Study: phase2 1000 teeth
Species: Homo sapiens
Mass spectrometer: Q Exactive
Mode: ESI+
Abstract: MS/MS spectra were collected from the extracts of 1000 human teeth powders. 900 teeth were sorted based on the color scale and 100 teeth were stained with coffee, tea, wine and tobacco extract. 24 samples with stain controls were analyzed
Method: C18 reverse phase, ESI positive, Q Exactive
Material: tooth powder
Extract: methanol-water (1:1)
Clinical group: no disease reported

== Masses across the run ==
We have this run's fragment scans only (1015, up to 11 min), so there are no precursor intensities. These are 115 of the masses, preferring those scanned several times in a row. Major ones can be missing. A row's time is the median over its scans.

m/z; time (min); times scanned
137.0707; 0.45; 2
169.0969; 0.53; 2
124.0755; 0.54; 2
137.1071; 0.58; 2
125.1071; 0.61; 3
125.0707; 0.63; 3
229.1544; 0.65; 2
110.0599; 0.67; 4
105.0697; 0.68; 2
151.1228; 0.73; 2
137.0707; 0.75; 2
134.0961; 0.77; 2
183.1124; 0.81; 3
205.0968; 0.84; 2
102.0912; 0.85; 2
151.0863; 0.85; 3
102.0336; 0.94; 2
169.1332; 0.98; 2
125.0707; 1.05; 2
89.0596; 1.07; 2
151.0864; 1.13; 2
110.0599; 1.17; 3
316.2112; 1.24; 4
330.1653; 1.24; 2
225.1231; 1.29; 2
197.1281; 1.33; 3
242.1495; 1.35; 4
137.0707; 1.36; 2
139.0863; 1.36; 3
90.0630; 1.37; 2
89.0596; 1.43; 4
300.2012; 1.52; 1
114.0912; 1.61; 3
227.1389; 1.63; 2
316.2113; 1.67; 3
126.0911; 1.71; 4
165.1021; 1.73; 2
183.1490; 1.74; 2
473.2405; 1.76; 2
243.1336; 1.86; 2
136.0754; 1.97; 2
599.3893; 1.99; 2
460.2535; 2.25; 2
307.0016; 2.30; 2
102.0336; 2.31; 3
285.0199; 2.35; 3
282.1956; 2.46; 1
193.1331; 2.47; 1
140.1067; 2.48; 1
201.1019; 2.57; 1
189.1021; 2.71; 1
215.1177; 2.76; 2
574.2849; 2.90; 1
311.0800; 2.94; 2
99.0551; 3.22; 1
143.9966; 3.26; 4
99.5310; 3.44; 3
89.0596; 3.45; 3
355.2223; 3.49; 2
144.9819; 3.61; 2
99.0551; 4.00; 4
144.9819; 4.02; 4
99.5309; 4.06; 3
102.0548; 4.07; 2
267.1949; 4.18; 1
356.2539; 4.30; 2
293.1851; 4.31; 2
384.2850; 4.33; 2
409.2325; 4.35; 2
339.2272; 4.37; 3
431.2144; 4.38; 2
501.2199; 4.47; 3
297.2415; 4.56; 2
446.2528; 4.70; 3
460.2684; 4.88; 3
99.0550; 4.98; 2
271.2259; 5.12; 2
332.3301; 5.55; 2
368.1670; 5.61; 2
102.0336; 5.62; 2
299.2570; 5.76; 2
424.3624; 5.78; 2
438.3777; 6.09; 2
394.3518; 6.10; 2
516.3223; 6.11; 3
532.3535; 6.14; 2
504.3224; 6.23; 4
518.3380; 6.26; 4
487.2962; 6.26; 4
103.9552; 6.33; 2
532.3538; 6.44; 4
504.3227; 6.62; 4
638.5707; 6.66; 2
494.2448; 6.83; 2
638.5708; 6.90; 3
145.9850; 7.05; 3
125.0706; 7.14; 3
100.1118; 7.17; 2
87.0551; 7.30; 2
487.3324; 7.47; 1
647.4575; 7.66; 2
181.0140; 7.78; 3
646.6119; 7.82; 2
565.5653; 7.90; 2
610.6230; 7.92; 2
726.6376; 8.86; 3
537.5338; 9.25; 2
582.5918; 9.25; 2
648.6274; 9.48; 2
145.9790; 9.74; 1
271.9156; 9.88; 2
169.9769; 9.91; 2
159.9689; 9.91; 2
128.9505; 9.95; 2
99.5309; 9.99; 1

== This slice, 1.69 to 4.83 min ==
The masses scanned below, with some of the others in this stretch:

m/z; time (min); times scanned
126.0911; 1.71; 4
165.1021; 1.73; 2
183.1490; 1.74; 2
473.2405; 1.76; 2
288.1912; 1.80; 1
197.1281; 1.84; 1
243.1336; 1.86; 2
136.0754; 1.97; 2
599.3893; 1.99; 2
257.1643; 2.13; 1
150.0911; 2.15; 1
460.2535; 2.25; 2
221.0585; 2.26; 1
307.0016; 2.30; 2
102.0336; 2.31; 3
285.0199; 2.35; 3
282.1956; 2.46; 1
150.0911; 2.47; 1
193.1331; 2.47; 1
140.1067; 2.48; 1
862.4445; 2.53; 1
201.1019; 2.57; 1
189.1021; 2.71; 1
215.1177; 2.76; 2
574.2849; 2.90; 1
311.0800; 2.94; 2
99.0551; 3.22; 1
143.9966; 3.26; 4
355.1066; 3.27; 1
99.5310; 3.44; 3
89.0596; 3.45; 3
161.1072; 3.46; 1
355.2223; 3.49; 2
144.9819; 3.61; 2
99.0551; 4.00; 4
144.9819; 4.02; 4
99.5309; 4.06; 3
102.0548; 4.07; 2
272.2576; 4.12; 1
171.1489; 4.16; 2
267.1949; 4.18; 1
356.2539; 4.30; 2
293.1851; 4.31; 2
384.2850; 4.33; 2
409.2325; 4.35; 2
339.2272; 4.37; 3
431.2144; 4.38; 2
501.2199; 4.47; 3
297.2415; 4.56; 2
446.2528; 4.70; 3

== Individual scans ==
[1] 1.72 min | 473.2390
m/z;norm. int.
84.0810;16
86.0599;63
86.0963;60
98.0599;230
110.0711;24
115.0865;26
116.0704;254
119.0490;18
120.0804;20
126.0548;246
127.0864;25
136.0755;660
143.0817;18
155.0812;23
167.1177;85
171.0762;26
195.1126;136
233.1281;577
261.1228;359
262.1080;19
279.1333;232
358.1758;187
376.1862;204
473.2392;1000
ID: C24H33N4O6+; most likely C24H32N4O6 as [M+H]+. No structure assigned. (p = 0.99). Class: Polypeptides.
Ranked candidates for C24H32N4O6 [M+H]+:
- O=C(O)C1CCCN1C(=O)C(Cc1ccc(O)cc1)NC(=O)C1CCCN1C(=O)C1CCCN1 (in silico) 0.23
- something else 0.77
Annotated peaks:
- m/z 86.0599 C4H8NO+
- m/z 86.0963 C5H12N+
- m/z 98.0599 C5H8NO+
- m/z 116.0704 C5H10NO2+
- m/z 126.0548 C6H8NO2+
- m/z 136.0755 C8H10NO+
- m/z 167.1177 C9H15N2O+
- m/z 195.1126 C10H15N2O2+
- m/z 233.1281 C13H17N2O2+
- m/z 261.1228 C14H17N2O3+
- m/z 279.1333 C14H19N2O4+
- m/z 358.1758 C19H24N3O4+
- m/z 376.1862 C19H26N3O5+ (loss of C5H7NO)
- m/z 473.2392 C24H33N4O6+ (precursor)

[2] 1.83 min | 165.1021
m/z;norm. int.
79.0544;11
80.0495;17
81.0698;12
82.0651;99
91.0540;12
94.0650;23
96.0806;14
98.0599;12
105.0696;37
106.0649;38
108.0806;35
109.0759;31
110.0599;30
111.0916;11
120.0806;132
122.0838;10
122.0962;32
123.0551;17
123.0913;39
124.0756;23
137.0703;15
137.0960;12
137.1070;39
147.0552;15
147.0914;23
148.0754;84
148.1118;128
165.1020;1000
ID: The ion is C9H13N2O+. (p = 0.93).
Annotated peaks:
- m/z 79.0544 C6H7+ (loss of C3H6N2O)
- m/z 80.0495 C5H6N+ (loss of C4H7NO)
- m/z 81.0698 C6H9+ (loss of C3H4N2O)
- m/z 82.0651 C5H8N+ (loss of C4H5NO)
- m/z 91.0540 C7H7+ (loss of C2H6N2O)
- m/z 94.0650 C6H8N+ (loss of C3H5NO)
- m/z 96.0806 C6H10N+ (loss of C3H3NO)
- m/z 98.0599 C5H8NO+ (loss of C4H5N)
- m/z 105.0696 C8H9+ (loss of CH4N2O)
- m/z 106.0649 C7H8N+ (loss of C2H5NO)
- m/z 108.0806 C7H10N+ (loss of C2H3NO)
- m/z 109.0759 C6H9N2+ (loss of C3H4O)
- m/z 110.0599 C6H8NO+ (loss of C3H5N)
- m/z 111.0916 C6H11N2+ (loss of C3H2O)
- m/z 120.0806 C8H10N+ (loss of CH3NO)
- m/z 122.0962 C8H12N+ (loss of HNCO)
- m/z 123.0551 C6H7N2O+ (loss of C3H6)
- m/z 123.0913 C7H11N2+ (loss of C2H2O)
- m/z 124.0756 C7H10NO+ (loss of C2H3N)
- m/z 137.0703 C7H9N2O+ (loss of C2H4)
- m/z 137.1070 C8H13N2+ (loss of CO)
- m/z 147.0914 C9H11N2+ (loss of H2O)
- m/z 148.0754 C9H10NO+ (loss of NH3)
- m/z 165.1020 C9H13N2O+ (precursor)

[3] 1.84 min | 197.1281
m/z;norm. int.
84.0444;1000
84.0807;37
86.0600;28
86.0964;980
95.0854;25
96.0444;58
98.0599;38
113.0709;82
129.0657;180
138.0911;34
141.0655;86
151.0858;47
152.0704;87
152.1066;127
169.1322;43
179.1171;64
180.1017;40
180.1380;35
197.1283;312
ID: Level 3: related to the [M+H]+ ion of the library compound, C=CC=CC(=O)NCCCCCN, with +O -H2 (+13.9793 Da). 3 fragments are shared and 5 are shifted. Formula C10H16N2O2, [M+H]+. The formula is firmer than the structure.
Annotated peaks:
- m/z 84.0444 C4H6NO+
- m/z 84.0807 C5H10N+
- m/z 86.0964 C5H12N+
- m/z 96.0444 C5H6NO+
- m/z 98.0599 C5H8NO+ (loss of C5H9NO)
- m/z 113.0709 C5H9N2O+ (loss of C5H8O)
- m/z 138.0911 C8H12NO+ (loss of C2H5NO)
- m/z 141.0655 C6H9N2O2+ (loss of C4H8)
- m/z 151.0858 C8H11N2O+ (loss of C2H6O)
- m/z 152.0704 C8H10NO2+ (loss of C2H7N)
- m/z 152.1066 C9H14NO+ (loss of CH3NO)
- m/z 179.1171 C10H15N2O+ (loss of H2O)
- m/z 180.1017 C10H14NO2+ (loss of NH3)
- m/z 197.1283 C10H17N2O2+ (precursor)

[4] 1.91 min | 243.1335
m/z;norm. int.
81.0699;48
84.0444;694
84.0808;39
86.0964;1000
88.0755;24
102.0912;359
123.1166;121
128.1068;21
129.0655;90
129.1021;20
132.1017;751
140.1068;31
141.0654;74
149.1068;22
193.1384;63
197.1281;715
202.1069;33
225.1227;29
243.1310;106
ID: The ion is C11H19N2O4+. (p = 1.00). Class: Carboxylic acids and derivatives.
Ranked candidates:
- Pyroglutamylleucine, CC(C)CC(NC(=O)C1CCC(=O)N1)C(=O)O as [M+H]+ 0.22
- CC(C)CC1NC(=O)C(CCC(=O)O)NC1=O as [M+H]+ 0.11
- Glu-Leu, CC(C)CC(NC(=O)C(N)CCC(=O)O)C(=O)O as [M+H-H2O]+ 0.06
- PyroglutamylIsoleucine, CCC(C)C(NC(=O)C1CCC(=O)N1)C(=O)O as [M+H]+ 0.04
- something else 0.57
Annotated peaks:
- m/z 81.0699 C6H9+
- m/z 84.0444 C4H6NO+
- m/z 86.0964 C5H12N+
- m/z 102.0912 C5H12NO+
- m/z 123.1166 C9H15+
- m/z 129.0655 C5H9N2O2+
- m/z 132.1017 C6H14NO2+
- m/z 141.0654 C6H9N2O2+
- m/z 197.1281 C10H17N2O2+ (loss of CH2O2)
- m/z 243.1310 C11H19N2O4+ (precursor)

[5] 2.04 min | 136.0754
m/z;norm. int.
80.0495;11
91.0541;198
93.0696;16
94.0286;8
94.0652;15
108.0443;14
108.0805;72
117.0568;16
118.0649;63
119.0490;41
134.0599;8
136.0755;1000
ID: The ion is C8H10NO+. (p = 1.00).
Annotated peaks:
- m/z 80.0495 C5H6N+ (loss of C3H4O)
- m/z 91.0541 C7H7+ (loss of CH3NO)
- m/z 93.0696 C7H9+ (loss of HNCO)
- m/z 94.0286 C5H4NO+ (loss of C3H6)
- m/z 94.0652 C6H8N+ (loss of C2H2O)
- m/z 108.0443 C6H6NO+ (loss of C2H4)
- m/z 108.0805 C7H10N+ (loss of CO)
- m/z 118.0649 C8H8N+ (loss of H2O)
- m/z 119.0490 C8H7O+ (loss of NH3)
- m/z 136.0755 C8H10NO+ (precursor)

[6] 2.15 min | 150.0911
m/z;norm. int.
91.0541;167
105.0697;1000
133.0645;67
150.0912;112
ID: The ion is C9H12NO+. (p = 1.00). Class: Benzene and substituted derivatives.
Annotated peaks:
- m/z 91.0541 C7H7+ (loss of C2H5NO)
- m/z 105.0697 C8H9+ (loss of CH3NO)
- m/z 133.0645 C9H9O+ (loss of NH3)
- m/z 150.0912 C9H12NO+ (precursor)

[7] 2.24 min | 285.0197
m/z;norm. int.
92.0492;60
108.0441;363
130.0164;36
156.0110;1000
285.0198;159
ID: Sulfachloropyridazine, C10H9ClN4O2S, [M+H]+, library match (level 2). SMILES Nc1ccc(S(=O)(=O)Nc2ccc(Cl)nn2)cc1. Compound class: Benzene and substituted derivatives.
Annotated peaks:
- m/z 92.0492 C6H6N+
- m/z 108.0441 C6H6NO+
- m/z 130.0164 C4H5ClN3+
- m/z 156.0110 C6H6NO2S+
- m/z 285.0198 C10H10ClN4O2S+ (precursor)

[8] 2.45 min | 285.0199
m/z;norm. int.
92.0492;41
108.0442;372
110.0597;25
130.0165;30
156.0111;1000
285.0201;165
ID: [M+H]+ of Sulfachloropyridazine (C10H9ClN4O2S); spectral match. Nc1ccc(S(=O)(=O)Nc2ccc(Cl)nn2)cc1. Class: Benzenoids > Benzene and substituted derivatives.
Annotated peaks:
- m/z 92.0492 C6H6N+
- m/z 108.0442 C6H6NO+
- m/z 110.0597 C6H8NO+
- m/z 130.0165 C4H5ClN3+
- m/z 156.0111 C6H6NO2S+
- m/z 285.0201 C10H10ClN4O2S+ (precursor)

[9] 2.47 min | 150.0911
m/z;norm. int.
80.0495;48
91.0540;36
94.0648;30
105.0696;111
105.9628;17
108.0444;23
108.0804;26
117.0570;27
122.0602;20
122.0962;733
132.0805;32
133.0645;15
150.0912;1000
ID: The ion is C9H12NO+. (p = 1.00).
Annotated peaks:
- m/z 80.0495 C5H6N+ (loss of C4H6O)
- m/z 91.0540 C7H7+ (loss of C2H5NO)
- m/z 94.0648 C6H8N+ (loss of C3H4O)
- m/z 105.0696 C8H9+ (loss of CH3NO)
- m/z 122.0962 C8H12N+ (loss of CO)
- m/z 132.0805 C9H10N+ (loss of H2O)
- m/z 150.0912 C9H12NO+ (precursor)

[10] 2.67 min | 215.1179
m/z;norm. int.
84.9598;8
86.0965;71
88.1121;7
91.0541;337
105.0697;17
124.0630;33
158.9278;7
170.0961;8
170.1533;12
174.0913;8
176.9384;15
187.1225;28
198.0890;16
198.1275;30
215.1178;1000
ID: C13H15N2O+; most likely C13H14N2O as [M+H]+. No structure assigned. (p = 0.73).
Annotated peaks:
- m/z 91.0541 C7H7+
- m/z 105.0697 C8H9+
- m/z 187.1225 C12H15N2+ (loss of CO)
- m/z 215.1178 C13H15N2O+ (precursor)

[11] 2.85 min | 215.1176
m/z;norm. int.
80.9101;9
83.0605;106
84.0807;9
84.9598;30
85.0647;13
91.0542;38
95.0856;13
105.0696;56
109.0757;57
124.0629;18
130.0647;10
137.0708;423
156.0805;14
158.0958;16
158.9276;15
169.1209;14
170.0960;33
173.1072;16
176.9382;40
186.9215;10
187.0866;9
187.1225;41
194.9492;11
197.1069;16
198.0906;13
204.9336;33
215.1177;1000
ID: C13H15N2O+; most likely C13H14N2O as [M+H]+. No structure assigned. (p = 0.80).
Annotated peaks:
- m/z 83.0605 C4H7N2+
- m/z 91.0542 C7H7+
- m/z 105.0696 C8H9+
- m/z 109.0757 C6H9N2+
- m/z 137.0708 C7H9N2O+ (loss of C6H6)
- m/z 170.0960 C12H12N+ (loss of CH3NO)
- m/z 187.1225 C12H15N2+ (loss of CO)
- m/z 215.1177 C13H15N2O+ (precursor)

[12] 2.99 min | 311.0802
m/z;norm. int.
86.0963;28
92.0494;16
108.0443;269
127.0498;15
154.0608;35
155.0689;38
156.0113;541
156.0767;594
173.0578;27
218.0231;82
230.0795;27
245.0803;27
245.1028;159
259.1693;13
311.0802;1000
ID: [M+H]+ of Sulfadimethoxine (C12H14N4O4S); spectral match. COc1cc(NS(=O)(=O)c2ccc(N)cc2)nc(OC)n1. Belongs to Benzene and substituted derivatives.
Annotated peaks:
- m/z 92.0494 C6H6N+
- m/z 108.0443 C6H6NO+
- m/z 127.0498 C5H7N2O2+
- m/z 154.0608 C6H8N3O2+
- m/z 156.0113 C6H6NO2S+
- m/z 156.0767 C6H10N3O2+
- m/z 218.0231 C6H8N3O4S+ (loss of C6H7N)
- m/z 245.1028 C12H13N4O2+ (loss of H2O2S)
- m/z 311.0802 C12H15N4O4S+ (precursor)

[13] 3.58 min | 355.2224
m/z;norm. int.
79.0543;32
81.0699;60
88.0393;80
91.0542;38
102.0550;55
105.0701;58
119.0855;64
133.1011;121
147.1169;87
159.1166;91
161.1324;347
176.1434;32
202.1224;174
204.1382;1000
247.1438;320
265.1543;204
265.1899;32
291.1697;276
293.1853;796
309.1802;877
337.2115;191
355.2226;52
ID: C18H31N2O5+; most likely C18H30N2O5 as [M+H]+. No structure assigned. (p = 0.93).
Annotated peaks:
- m/z 81.0699 C6H9+
- m/z 88.0393 C3H6NO2+
- m/z 102.0550 C4H8NO2+
- m/z 105.0701 C8H9+
- m/z 119.0855 C9H11+
- m/z 133.1011 C10H13+
- m/z 147.1169 C11H15+
- m/z 159.1166 C12H15+
- m/z 161.1324 C12H17+
- m/z 204.1382 C13H18NO+
- m/z 265.1543 C14H21N2O3+ (loss of C4H10O2)
- m/z 291.1697 C16H23N2O3+
- m/z 293.1853 C16H25N2O3+ (loss of C2H6O2)
- m/z 309.1802 C16H25N2O4+ (loss of C2H6O)
- m/z 337.2115 C18H29N2O4+ (loss of H2O)
- m/z 355.2226 C18H31N2O5+ (precursor)

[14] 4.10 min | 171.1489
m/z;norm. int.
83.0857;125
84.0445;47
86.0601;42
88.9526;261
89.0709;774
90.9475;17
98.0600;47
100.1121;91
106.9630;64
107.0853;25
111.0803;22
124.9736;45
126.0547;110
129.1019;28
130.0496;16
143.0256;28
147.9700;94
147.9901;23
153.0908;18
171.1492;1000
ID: C9H19N2O+; most likely C9H18N2O as [M+H]+. No structure assigned. (p = 0.94).
Ranked candidates for C9H18N2O [M+H]+:
- 2-amino-N-cyclohexylpropanamide, CC(N)C(=O)NC1CCCCC1 0.14
- 1-Cyclohexyl-3-ethylurea, CCNC(=O)NC1CCCCC1 0.06
- something else 0.80
Annotated peaks:
- m/z 83.0857 C6H11+ (loss of C3H8N2O)
- m/z 84.0445 C4H6NO+ (loss of C5H13N)
- m/z 86.0601 C4H8NO+ (loss of C5H11N)
- m/z 89.0709 C3H9N2O+ (loss of C6H10)
- m/z 98.0600 C5H8NO+ (loss of C4H11N)
- m/z 100.1121 C6H14N+ (loss of C3H5NO)
- m/z 171.1492 C9H19N2O+ (precursor)

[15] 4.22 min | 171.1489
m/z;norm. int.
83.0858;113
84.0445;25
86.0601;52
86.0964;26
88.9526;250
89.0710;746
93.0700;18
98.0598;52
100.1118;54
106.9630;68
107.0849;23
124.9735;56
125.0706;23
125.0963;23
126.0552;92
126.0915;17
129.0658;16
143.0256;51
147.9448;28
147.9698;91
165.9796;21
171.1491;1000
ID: C9H19N2O+; most likely C9H18N2O as [M+H]+. No structure assigned. (p = 0.93).
Ranked candidates for C9H18N2O [M+H]+:
- 2-amino-N-cyclohexylpropanamide, CC(N)C(=O)NC1CCCCC1 0.14
- 1-Cyclohexyl-3-ethylurea, CCNC(=O)NC1CCCCC1 0.06
- something else 0.80
Annotated peaks:
- m/z 83.0858 C6H11+ (loss of C3H8N2O)
- m/z 86.0601 C4H8NO+ (loss of C5H11N)
- m/z 89.0710 C3H9N2O+ (loss of C6H10)
- m/z 98.0598 C5H8NO+ (loss of C4H11N)
- m/z 100.1118 C6H14N+ (loss of C3H5NO)
- m/z 171.1491 C9H19N2O+ (precursor)

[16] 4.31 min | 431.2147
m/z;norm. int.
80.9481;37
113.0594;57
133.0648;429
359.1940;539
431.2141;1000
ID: C21H32N2NaO6+; most likely C21H32N2O6 as [M+Na]+. No structure assigned. Another ion of the same compound would help confirm this. (p = 0.92).
Annotated peaks:
- m/z 113.0594 C6H9O2+
- m/z 133.0648 C9H9O+
- m/z 359.1940 C18H28N2NaO4+ (loss of C3H4O2)
- m/z 431.2141 C21H32N2NaO6+ (precursor)

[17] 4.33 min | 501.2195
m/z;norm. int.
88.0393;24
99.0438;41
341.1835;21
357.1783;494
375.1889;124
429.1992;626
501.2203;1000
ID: C24H34N2NaO8+; most likely C24H34N2O8 as [M+Na]+. No structure assigned. (p = 0.96).
Annotated peaks:
- m/z 99.0438 C5H7O2+
- m/z 357.1783 C18H26N2NaO4+
- m/z 375.1889 C18H28N2NaO5+
- m/z 429.1992 C21H30N2NaO6+ (loss of C3H4O2)
- m/z 501.2203 C24H34N2NaO8+ (precursor)

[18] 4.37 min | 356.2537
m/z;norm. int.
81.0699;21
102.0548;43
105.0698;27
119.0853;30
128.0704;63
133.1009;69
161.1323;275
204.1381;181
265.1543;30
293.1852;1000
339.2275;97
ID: C18H34N3O4+; most likely C18H30N2O4 as [M+NH4]+. No structure assigned. (p = 0.71).
Annotated peaks:
- m/z 102.0548 C4H8NO2+
- m/z 128.0704 C6H10NO2+
- m/z 133.1009 C10H13+
- m/z 161.1323 C12H17+
- m/z 293.1852 C16H25N2O3+
- m/z 339.2275 C18H31N2O4+ (loss of NH3)

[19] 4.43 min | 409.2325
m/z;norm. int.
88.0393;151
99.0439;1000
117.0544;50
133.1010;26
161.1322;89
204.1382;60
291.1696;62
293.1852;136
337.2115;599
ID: Elutes with scan 16, and the two masses fit one molecule, C21H32N2O6, as [M+Na]+ there and [M+H]+ here. That would make the ion C21H33N2O6+.
Annotated peaks:
- m/z 88.0393 C3H6NO2+
- m/z 99.0439 C5H7O2+
- m/z 117.0544 C5H9O3+
- m/z 161.1322 C12H17+
- m/z 204.1382 C13H18NO+
- m/z 291.1696 C16H23N2O3+
- m/z 293.1852 C16H25N2O3+
- m/z 337.2115 C18H29N2O4+ (loss of C3H4O2)

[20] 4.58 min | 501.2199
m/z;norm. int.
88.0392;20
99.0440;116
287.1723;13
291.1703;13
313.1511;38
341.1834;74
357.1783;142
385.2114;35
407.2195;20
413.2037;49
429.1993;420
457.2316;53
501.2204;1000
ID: C24H34N2NaO8+; most likely C24H34N2O8 as [M+Na]+. No structure assigned. (p = 0.96).
Annotated peaks:
- m/z 88.0392 C3H6NO2+
- m/z 99.0440 C5H7O2+
- m/z 313.1511 C16H22N2NaO3+
- m/z 341.1834 C18H26N2NaO3+
- m/z 357.1783 C18H26N2NaO4+
- m/z 385.2114 C22H29N2O4+
- m/z 413.2037 C21H30N2NaO5+ (loss of C3H4O3)
- m/z 457.2316 C23H34N2NaO6+ (loss of CO2)
- m/z 501.2204 C24H34N2NaO8+ (precursor)

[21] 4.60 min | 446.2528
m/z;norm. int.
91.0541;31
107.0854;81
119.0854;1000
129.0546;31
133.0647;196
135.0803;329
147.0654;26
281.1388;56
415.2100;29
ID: C25H36NO6+; most likely C25H32O6 as [M+NH4]+. No structure assigned. (p = 0.90).
Ranked candidates for C25H32O6 [M+NH4]+:
- Cc1ccc(C2OC(C(O)CO)C3OC(c4ccc(C)c(C)c4)OC(C)C3O2)cc1C 0.13
- Cc1ccc(C2OC3COC(c4ccc(C(C)C)cc4)OC3C(C(O)CO)O2)cc1C 0.09
- Cc1ccc(C2OCC3OC(c4ccc(C(C)C)cc4)OC(C(O)CO)C3O2)cc1C 0.05
- something else 0.73
Annotated peaks:
- m/z 107.0854 C8H11+
- m/z 119.0854 C9H11+
- m/z 133.0647 C9H9O+
- m/z 135.0803 C9H11O+
- m/z 281.1388 C15H21O5+

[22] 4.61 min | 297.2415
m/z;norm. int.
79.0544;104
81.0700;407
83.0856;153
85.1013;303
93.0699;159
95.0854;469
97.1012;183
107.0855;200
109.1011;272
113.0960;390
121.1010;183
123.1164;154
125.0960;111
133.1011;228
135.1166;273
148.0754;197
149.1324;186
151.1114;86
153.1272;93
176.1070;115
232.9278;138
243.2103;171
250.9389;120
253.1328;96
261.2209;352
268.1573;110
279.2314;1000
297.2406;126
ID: The ion is C18H33O3+. (p = 1.00).
Annotated peaks:
- m/z 79.0544 C6H7+
- m/z 81.0700 C6H9+
- m/z 83.0856 C6H11+
- m/z 85.1013 C6H13+
- m/z 93.0699 C7H9+
- m/z 95.0854 C7H11+
- m/z 97.1012 C7H13+
- m/z 107.0855 C8H11+
- m/z 109.1011 C8H13+
- m/z 113.0960 C7H13O+
- m/z 121.1010 C9H13+
- m/z 123.1164 C9H15+
- m/z 125.0960 C8H13O+
- m/z 133.1011 C10H13+
- m/z 135.1166 C10H15+
- m/z 149.1324 C11H17+
- m/z 151.1114 C10H15O+
- m/z 153.1272 C10H17O+
- m/z 243.2103 C18H27+ (loss of 3 H2O)
- m/z 261.2209 C18H29O+ (loss of 2 H2O)
- m/z 279.2314 C18H31O2+ (loss of H2O)
- m/z 297.2406 C18H33O3+ (precursor)

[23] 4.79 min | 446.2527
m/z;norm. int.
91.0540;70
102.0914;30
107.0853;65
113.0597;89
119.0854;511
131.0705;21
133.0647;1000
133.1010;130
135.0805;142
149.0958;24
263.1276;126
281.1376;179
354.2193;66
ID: C25H36NO6+; most likely C25H32O6 as [M+NH4]+. No structure assigned. (p = 0.95).
Ranked candidates for C25H32O6 [M+NH4]+:
- Cc1ccc(C2OC3COC(c4ccc(C(C)C)cc4)OC3C(C(O)CO)O2)cc1C 0.19
- Cc1ccc(C2OCC3OC(c4ccc(C(C)C)cc4)OC(C(O)CO)C3O2)cc1C 0.10
- Cc1ccc(C2OC(C(O)CO)C3OC(c4ccc(C)c(C)c4)OC(C)C3O2)cc1C 0.05
- something else 0.66
Annotated peaks:
- m/z 91.0540 C7H7+
- m/z 107.0853 C8H11+
- m/z 113.0597 C6H9O2+
- m/z 119.0854 C9H11+
- m/z 133.0647 C9H9O+
- m/z 133.1010 C10H13+
- m/z 135.0805 C9H11O+
- m/z 263.1276 C15H19O4+
- m/z 281.1376 C15H21O5+

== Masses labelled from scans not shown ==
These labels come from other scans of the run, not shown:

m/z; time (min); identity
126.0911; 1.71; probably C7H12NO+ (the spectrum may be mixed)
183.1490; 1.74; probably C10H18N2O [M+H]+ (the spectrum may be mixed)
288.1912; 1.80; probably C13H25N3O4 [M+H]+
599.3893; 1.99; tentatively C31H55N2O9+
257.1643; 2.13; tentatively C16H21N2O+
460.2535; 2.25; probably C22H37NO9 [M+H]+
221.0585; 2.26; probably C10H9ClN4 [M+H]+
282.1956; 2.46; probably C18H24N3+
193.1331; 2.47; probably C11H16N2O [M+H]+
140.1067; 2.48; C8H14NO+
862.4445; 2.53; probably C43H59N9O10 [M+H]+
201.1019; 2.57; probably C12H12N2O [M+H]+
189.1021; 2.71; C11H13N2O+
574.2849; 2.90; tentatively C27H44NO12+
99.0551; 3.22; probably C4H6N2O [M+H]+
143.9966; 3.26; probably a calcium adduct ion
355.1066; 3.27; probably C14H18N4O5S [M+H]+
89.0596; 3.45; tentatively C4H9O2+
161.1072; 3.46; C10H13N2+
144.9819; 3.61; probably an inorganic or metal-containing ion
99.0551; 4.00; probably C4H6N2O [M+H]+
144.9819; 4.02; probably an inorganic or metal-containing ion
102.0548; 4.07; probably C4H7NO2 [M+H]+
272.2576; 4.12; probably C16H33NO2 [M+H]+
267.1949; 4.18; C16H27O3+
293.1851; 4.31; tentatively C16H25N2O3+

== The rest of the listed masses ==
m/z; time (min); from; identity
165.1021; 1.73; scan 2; C9H13N2O+
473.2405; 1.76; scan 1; probably C24H32N4O6 [M+H]+
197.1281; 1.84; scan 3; probably C10H16N2O2 [M+H]+
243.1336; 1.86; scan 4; C11H19N2O4+
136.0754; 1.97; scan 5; C8H10NO+
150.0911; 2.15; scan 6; C9H12NO+
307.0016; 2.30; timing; probably [M+Na]+ of the molecule that gives 285.0199 (putatively Sulfachloropyridazine), often an added standard
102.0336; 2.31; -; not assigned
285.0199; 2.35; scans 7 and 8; putatively Sulfachloropyridazine, C10H9ClN4O2S [M+H]+, often an added standard
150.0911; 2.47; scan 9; C9H12NO+
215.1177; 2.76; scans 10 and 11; probably C13H14N2O [M+H]+
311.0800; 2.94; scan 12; putatively Sulfadimethoxine, C12H14N4O4S [M+H]+, often an added standard
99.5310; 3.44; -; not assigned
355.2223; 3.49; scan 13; probably C18H30N2O5 [M+H]+
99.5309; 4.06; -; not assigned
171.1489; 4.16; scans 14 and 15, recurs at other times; probably C9H18N2O [M+H]+ (perhaps background, or a peak's tail)
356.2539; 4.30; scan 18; probably C18H30N2O4 [M+NH4]+
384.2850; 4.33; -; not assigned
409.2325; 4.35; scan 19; probably C21H32N2O6 [M+H]+
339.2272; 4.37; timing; probably [M+H]+ of the molecule that gives 356.2539 (C18H30N2O4)
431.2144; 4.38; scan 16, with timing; probably [M+Na]+ of the molecule that gives 409.2325 (C21H32N2O6)
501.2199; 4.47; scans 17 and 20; probably C24H34N2O8 [M+Na]+
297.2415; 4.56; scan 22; C18H33O3+
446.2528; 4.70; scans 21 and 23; probably C25H32O6 [M+NH4]+

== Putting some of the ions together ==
- At 2.35 min, 2 masses probably come from one molecule, putatively Sulfachloropyridazine (C10H9ClN4O2S), often an added standard: 285.0199 [M+H]+ and 307.0016 [M+Na]+.
- At 4.30 min, 2 masses probably come from one molecule, C18H30N2O4: 356.2539 [M+NH4]+ and 339.2272 [M+H]+.
- At 4.35 min, 2 masses probably come from one molecule, C21H32N2O6: 409.2325 [M+H]+ and 431.2144 [M+Na]+.